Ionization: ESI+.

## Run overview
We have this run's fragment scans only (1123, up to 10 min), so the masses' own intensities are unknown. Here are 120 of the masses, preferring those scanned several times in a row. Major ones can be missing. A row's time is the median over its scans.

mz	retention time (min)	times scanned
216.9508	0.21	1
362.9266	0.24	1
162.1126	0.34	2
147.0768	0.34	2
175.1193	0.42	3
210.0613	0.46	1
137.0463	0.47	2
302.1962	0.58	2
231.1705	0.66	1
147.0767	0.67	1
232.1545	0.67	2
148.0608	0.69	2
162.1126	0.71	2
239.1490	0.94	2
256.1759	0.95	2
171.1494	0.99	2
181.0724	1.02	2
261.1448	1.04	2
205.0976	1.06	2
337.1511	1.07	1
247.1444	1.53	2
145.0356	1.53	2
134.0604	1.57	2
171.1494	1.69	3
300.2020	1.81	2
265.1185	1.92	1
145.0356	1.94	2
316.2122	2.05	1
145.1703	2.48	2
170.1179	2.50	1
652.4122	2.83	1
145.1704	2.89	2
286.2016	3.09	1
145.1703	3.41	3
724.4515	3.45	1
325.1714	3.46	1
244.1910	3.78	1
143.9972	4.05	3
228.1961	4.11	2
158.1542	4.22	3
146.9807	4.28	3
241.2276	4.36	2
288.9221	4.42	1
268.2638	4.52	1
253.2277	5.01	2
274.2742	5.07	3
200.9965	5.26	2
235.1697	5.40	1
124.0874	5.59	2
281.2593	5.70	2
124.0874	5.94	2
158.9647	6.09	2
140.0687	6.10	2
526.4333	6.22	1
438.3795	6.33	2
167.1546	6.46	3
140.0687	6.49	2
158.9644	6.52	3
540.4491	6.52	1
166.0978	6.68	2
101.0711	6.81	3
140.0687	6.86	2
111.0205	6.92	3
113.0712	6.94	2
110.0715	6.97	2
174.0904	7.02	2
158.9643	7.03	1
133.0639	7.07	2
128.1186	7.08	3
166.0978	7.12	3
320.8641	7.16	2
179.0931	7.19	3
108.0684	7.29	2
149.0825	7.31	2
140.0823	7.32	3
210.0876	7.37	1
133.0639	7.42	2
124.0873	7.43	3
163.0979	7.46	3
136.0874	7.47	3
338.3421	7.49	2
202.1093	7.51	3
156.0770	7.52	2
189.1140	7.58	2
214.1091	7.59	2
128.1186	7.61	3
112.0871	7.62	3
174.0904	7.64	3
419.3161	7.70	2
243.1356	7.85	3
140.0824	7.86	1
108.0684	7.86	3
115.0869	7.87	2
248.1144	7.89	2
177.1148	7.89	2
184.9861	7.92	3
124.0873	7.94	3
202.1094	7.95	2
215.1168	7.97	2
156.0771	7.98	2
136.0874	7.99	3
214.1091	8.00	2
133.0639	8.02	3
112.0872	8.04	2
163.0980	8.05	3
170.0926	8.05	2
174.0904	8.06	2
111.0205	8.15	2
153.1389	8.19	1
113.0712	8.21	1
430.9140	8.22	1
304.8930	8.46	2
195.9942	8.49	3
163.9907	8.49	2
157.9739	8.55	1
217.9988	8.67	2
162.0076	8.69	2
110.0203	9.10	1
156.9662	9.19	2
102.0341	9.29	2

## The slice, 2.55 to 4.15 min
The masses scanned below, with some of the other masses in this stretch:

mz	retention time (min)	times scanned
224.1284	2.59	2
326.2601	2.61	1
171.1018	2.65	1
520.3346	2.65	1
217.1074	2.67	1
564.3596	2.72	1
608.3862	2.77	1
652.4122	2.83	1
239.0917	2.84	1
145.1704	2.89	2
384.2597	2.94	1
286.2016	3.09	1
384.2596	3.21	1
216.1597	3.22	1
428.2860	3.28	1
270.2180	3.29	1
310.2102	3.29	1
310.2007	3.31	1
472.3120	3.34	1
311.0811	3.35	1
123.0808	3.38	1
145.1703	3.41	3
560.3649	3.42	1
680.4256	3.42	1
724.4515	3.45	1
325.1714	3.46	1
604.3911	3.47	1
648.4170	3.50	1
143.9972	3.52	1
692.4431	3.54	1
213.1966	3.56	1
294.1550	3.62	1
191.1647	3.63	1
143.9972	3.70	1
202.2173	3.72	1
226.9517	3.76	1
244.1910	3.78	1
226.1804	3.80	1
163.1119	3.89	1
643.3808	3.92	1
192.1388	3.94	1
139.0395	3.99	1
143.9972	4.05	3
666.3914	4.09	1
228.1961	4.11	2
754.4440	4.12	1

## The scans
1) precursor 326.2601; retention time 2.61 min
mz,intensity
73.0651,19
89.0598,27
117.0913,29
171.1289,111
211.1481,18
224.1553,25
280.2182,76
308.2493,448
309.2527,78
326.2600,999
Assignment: Losses from the precursor: H2O to 308.2493, C2H6O to 280.2182. Fragments with one fitting formula: 117.0913 C6H13O2+, 89.0598 C4H9O2+. No formula scored well. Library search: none.

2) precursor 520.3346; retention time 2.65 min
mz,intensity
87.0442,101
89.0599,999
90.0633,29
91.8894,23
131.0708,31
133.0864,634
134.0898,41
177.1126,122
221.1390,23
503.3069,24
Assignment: undecaethylene glycol, C22H46O12, [M+NH4]+, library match (level 2). SMILES OCCOCCOCCOCCOCCOCCOCCOCCOCCOCCOCCO. Compound class: Organic oxygen compounds > Organooxygen compounds.
Fragment ions: 503.3069 = C22H47O12+ | 221.1390 = C10H21O5+ | 177.1126 = C8H17O4+ | 133.0864 = C6H13O3+ | 131.0708 = C6H11O3+ | 89.0599 = C4H9O2+ | 87.0442 = C4H7O2+

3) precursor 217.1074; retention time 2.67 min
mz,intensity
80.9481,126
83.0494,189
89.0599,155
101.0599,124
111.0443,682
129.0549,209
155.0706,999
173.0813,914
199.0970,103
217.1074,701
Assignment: The ion is C10H17O5+.
Fragment ions: 217.1074 = C10H17O5+ (precursor) | 199.0970 = C10H15O4+ | 173.0813 = C8H13O4+ | 155.0706 = C8H11O3+ | 129.0549 = C6H9O3+ | 111.0443 = C6H7O2+ | 101.0599 = C5H9O2+ | 89.0599 = C4H9O2+ | 83.0494 = C5H7O+

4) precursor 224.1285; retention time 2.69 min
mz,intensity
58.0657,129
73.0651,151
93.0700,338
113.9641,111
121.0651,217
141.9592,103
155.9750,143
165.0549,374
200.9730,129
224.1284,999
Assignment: The ion is C12H18NO3+.
Fragment ions: 224.1284 = C12H18NO3+ (precursor) | 165.0549 = C9H9O3+ | 121.0651 = C8H9O+ | 93.0700 = C7H9+ | 73.0651 = C4H9O+ | 58.0657 = C3H8N+

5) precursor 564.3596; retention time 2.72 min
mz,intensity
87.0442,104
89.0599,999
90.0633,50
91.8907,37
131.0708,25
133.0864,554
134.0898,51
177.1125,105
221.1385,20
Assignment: Formula C24H50O13, ion [M+NH4]+. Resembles dodecaethylene glycol (OCCOCCOCCOCCOCCOCCOCCOCCOCCOCCOCCOCCO) but not peak for peak; possibly an isomer.
Fragment ions: 221.1385 = C10H21O5+ | 177.1125 = C8H17O4+ | 133.0864 = C6H13O3+ | 131.0708 = C6H11O3+ | 89.0599 = C4H9O2+ | 87.0442 = C4H7O2+

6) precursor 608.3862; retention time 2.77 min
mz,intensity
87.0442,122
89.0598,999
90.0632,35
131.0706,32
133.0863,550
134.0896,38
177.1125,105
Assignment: C26H54O14, [M+NH4]+: HO-PEG13-OH or an isomer (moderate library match). OCCOCCOCCOCCOCCOCCOCCOCCOCCOCCOCCOCCOCCO.
Fragment ions: 177.1125 = C8H17O4+ | 133.0863 = C6H13O3+ | 89.0598 = C4H9O2+ | 87.0442 = C4H7O2+

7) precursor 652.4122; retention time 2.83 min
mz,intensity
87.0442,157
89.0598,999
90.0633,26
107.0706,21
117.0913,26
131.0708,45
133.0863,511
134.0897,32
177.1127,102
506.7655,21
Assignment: [M+NH4]+ of C28H58O15. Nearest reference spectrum HO-PEG14-OH, OCCOCCOCCOCCOCCOCCOCCOCCOCCOCCOCCOCCOCCOCCO; the fit is partial, so an isomer is as likely.
Fragment ions: 177.1127 = C8H17O4+ | 133.0863 = C6H13O3+ | 131.0708 = C6H11O3+ | 117.0913 = C6H13O2+ | 89.0598 = C4H9O2+ | 87.0442 = C4H7O2+

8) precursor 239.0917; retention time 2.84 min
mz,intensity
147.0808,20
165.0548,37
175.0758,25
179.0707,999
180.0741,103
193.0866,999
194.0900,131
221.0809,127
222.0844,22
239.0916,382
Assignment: Likely formula C12H14O5 ([M+H]+, ion C12H15O5+).
Chance of each structure for C12H14O5 [M+H]+: 3-carboxy-4-methyl-5-propylene-2-furanpropanoic acid, CC=Cc1oc(CCC(=O)O)c(C(=O)O)c1C, p=26% | 3,4-dimethyl-5-carboxyethyl-2-furanacrylic acid, Cc1c(C=CC(=O)O)oc(CCC(=O)O)c1C, p=14% | CC1=CC(=O)C(CC(=O)O)(CC(=O)O)C(C)=C1, p=4% | CC1=CC=C(C)C(CC(=O)O)(CC(=O)O)C1=O, p=3% | not listed, p=53%
Fragment ions: 239.0916 = C12H15O5+ (precursor) | 221.0809 = C12H13O4+ | 193.0866 = C11H13O3+ | 179.0707 = C10H11O3+

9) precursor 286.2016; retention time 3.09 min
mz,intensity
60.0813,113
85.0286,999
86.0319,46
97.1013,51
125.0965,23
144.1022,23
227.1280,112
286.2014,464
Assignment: The ion is C15H28NO4+. Likely class: Fatty Acyls.
Fragment ions: 286.2014 = C15H28NO4+ (precursor) | 227.1280 = C12H19O4+ | 97.1013 = C7H13+ | 85.0286 = C4H5O2+ | 60.0813 = C3H10N+

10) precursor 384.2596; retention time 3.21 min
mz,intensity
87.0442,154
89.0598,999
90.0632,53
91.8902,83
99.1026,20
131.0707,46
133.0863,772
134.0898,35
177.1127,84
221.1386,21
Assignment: Likely formula C17H34O8 ([M+NH4]+, ion C17H38NO8+). Likely class: Organooxygen compounds.
Chance of each structure for C17H34O8 [M+NH4]+: C=C(C)OCCOCCOCCOCCOCCOCCOCCO, p=20% | CC1(C)OCCOCCOCCOCCOCCOCCOCCO1 (in silico), p=15% | not listed, p=65%
Fragment ions: 177.1127 = C8H17O4+ | 133.0863 = C6H13O3+ | 131.0707 = C6H11O3+ | 89.0598 = C4H9O2+ | 87.0442 = C4H7O2+

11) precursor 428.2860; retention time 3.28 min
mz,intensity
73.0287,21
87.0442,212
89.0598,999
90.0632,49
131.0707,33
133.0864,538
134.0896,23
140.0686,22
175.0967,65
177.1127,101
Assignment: Likely formula C19H38O9 ([M+NH4]+, ion C19H42NO9+).
Fragment ions: 177.1127 = C8H17O4+ | 175.0967 = C8H15O4+ | 133.0864 = C6H13O3+ | 89.0598 = C4H9O2+ | 87.0442 = C4H7O2+

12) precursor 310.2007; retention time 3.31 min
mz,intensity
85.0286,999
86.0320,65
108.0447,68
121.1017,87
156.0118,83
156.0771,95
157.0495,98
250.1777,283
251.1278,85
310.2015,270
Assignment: Lipid: CAR 10:3 (C17H27NO4, [M+H]+).
Fragment ions: 310.2015 = C17H28NO4+ (precursor) | 251.1278 = C14H19O4+ | 157.0495 = C7H9O4+ | 121.1017 = C9H13+ | 108.0447 = C6H6NO+ | 85.0286 = C4H5O2+

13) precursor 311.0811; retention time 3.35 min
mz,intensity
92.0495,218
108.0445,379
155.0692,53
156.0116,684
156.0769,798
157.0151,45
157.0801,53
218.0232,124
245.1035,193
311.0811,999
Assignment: Sulfadimethoxine, C12H14N4O4S, [M+H]+, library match (level 2). SMILES COc1cc(NS(=O)(=O)c2ccc(N)cc2)nc(OC)n1 Ambiguous: Sulfadoxine (COc1ncnc(NS(=O)(=O)c2ccc(N)cc2)c1OC) fits too.
Fragment ions: 311.0811 = C12H15N4O4S+ (precursor) | 245.1035 = C12H13N4O2+ | 218.0232 = C6H8N3O4S+ | 156.0769 = C6H10N3O2+ | 156.0116 = C6H6NO2S+ | 108.0445 = C6H6NO+ | 92.0495 = C6H6N+

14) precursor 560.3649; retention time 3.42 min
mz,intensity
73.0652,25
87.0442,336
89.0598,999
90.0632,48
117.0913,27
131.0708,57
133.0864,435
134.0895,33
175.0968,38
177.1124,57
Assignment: Likely formula C25H50O12 ([M+NH4]+, ion C25H54NO12+). Likely class: Organooxygen compounds.
Chance of each structure for C25H50O12 [M+NH4]+: C=CCOCCOCCOCCOCCOCCOCCOCCOCCOCCOCCOCCO, p=44% | CC(C)(C)OC(=O)CCOCCOCCOCCOCCOCCOCCOCCOCCOCCO, p=5% | C=C(C)OCCOCCOCCOCCOCCOCCOCCOCCOCCOCCOCCO (in silico), p=3% | not listed, p=48%
Fragment ions: 177.1124 = C8H17O4+ | 133.0864 = C6H13O3+ | 131.0708 = C6H11O3+ | 89.0598 = C4H9O2+ | 87.0442 = C4H7O2+

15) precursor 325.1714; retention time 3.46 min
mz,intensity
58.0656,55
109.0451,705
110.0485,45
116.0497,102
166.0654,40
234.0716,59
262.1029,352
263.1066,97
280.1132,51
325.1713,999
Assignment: Citalopram, C20H21FN2O, [M+H]+, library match (level 2). SMILES CN(C)CCCC1(c2ccc(F)cc2)OCc2cc(C#N)ccc21.
Fragment ions: 325.1713 = C20H22FN2O+ (precursor) | 280.1132 = C18H15FNO+ | 262.1029 = C18H13FN+ | 166.0654 = C12H8N+ | 116.0497 = C8H6N+ | 109.0451 = C7H6F+ fluorobenzyl

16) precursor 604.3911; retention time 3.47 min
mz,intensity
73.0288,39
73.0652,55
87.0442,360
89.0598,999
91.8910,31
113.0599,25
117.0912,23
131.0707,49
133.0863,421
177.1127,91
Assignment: Likely formula C27H54O13 ([M+NH4]+, ion C27H58NO13+).
Chance of each structure for C27H54O13 [M+NH4]+: CC(C)(C)OC(=O)CCOCCOCCOCCOCCOCCOCCOCCOCCOCCOCCO, p=29% | C=CCOCCOCCOCCOCCOCCOCCOCCOCCOCCOCCOCCOCCO, p=14% | COC(=O)CCOCCOCCOCCOCCOCCOCCOCCOCCOCCOCCOC(C)C, p=8% | not listed, p=49%
Fragment ions: 177.1127 = C8H17O4+ | 133.0863 = C6H13O3+ | 131.0707 = C6H11O3+ | 89.0598 = C4H9O2+ | 87.0442 = C4H7O2+ | 73.0652 = C4H9O+

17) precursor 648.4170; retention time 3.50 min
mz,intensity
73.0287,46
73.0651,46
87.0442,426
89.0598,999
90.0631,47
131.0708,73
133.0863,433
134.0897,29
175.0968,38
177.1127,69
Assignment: Likely formula C29H58O14 ([M+NH4]+, ion C29H62NO14+).
Chance of each structure for C29H58O14 [M+NH4]+: COC(=O)CCOCCOCCOCCOCCOCCOCCOCCOCCOCCOCCOCCOC(C)C, p=24% | C=CCOCCOCCOCCOCCOCCOCCOCCOCCOCCOCCOCCOCCOCCO, p=20% | CC(C)(C)OC(=O)CCOCCOCCOCCOCCOCCOCCOCCOCCOCCOCCOCCO, p=7% | not listed, p=49%
Fragment ions: 177.1127 = C8H17O4+ | 133.0863 = C6H13O3+ | 131.0708 = C6H11O3+ | 89.0598 = C4H9O2+ | 87.0442 = C4H7O2+ | 73.0651 = C4H9O+ | 73.0287 = C3H5O2+

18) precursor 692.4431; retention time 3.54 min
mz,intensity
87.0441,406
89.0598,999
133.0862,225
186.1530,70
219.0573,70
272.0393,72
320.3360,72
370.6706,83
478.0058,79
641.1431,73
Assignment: Likely formula C31H62O15 ([M+NH4]+, ion C31H66NO15+).
Chance of each structure for C31H62O15 [M+NH4]+: C=CCOCCOCCOCCOCCOCCOCCOCCOCCOCCOCCOCCOCCOCCOCCO, p=25% | CC(C)(C)OC(=O)CCOCCOCCOCCOCCOCCOCCOCCOCCOCCOCCOCCOCCO, p=20% | COC(=O)CCOCCOCCOCCOCCOCCOCCOCCOCCOCCOCCOCCOCCOC(C)C, p=5% | not listed, p=50%
Fragment ions: 133.0862 = C6H13O3+ | 89.0598 = C4H9O2+ | 87.0441 = C4H7O2+

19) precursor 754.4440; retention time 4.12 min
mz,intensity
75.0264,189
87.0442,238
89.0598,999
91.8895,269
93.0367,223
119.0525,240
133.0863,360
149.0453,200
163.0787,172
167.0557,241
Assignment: Fragments with one fitting formula: 133.0863 C6H13O3+, 89.0598 C4H9O2+, 87.0442 C4H7O2+. No formula scored well. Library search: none.

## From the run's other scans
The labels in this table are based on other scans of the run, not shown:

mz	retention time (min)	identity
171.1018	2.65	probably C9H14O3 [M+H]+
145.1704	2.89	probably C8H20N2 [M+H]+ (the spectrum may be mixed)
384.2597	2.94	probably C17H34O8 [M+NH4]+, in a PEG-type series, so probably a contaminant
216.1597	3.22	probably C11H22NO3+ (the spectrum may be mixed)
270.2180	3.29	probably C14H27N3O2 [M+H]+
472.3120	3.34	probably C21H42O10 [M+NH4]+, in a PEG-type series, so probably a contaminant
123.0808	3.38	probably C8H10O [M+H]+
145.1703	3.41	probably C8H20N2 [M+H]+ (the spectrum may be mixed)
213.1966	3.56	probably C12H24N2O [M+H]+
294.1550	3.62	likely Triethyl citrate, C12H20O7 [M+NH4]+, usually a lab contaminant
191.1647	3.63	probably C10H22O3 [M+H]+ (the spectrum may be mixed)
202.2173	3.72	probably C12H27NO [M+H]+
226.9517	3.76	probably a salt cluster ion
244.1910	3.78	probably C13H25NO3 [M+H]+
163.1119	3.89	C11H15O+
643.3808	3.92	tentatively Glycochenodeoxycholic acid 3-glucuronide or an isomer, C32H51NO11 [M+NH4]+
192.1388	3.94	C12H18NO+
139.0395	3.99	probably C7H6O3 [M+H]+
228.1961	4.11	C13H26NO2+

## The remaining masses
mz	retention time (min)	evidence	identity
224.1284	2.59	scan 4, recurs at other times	C12H18NO3+ (perhaps background, or a peak's tail)
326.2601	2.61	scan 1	unknown
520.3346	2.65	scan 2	putatively undecaethylene glycol, C22H46O12 [M+NH4]+, usually a lab contaminant
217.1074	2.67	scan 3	C10H17O5+
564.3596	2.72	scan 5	tentatively dodecaethylene glycol or an isomer, C24H50O13 [M+NH4]+, usually a lab contaminant
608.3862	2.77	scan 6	tentatively HO-PEG13-OH or an isomer, C26H54O14 [M+NH4]+, usually a lab contaminant
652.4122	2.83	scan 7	tentatively HO-PEG14-OH or an isomer, C28H58O15 [M+NH4]+, usually a lab contaminant
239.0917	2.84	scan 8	probably C12H14O5 [M+H]+
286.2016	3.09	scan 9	C15H28NO4+
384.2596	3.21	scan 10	probably C17H34O8 [M+NH4]+, in a PEG-type series, so probably a contaminant
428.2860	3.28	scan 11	probably C19H38O9 [M+NH4]+, in a PEG-type series, so probably a contaminant
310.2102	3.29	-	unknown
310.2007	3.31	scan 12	CAR 10:3, C17H27NO4 [M+H]+
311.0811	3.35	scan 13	putatively Sulfadimethoxine or an isomer, C12H14N4O4S [M+H]+, often an added standard
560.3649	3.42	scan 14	probably C25H50O12 [M+NH4]+, in a PEG-type series, so probably a contaminant
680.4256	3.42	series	likely a PEG-type polymer or detergent, one of a series with steps of C2H4O
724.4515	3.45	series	likely a PEG-type polymer or detergent, one of a series with steps of C2H4O
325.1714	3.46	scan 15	putatively Citalopram, C20H21FN2O [M+H]+
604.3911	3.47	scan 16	probably C27H54O13 [M+NH4]+, in a PEG-type series, so probably a contaminant
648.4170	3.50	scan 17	probably C29H58O14 [M+NH4]+, in a PEG-type series, so probably a contaminant
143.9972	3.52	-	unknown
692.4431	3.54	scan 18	probably C31H62O15 [M+NH4]+, in a PEG-type series, so probably a contaminant
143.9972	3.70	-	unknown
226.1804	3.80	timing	probably [M+H-H2O]+ of the molecule that gives 244.1910 (C13H25NO3)
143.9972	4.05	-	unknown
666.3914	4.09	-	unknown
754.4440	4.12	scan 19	unknown

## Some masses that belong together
- At 3.78 min, 2 masses probably come from one molecule, C13H25NO3: 244.1910 [M+H]+ and 226.1804 [M+H-H2O]+.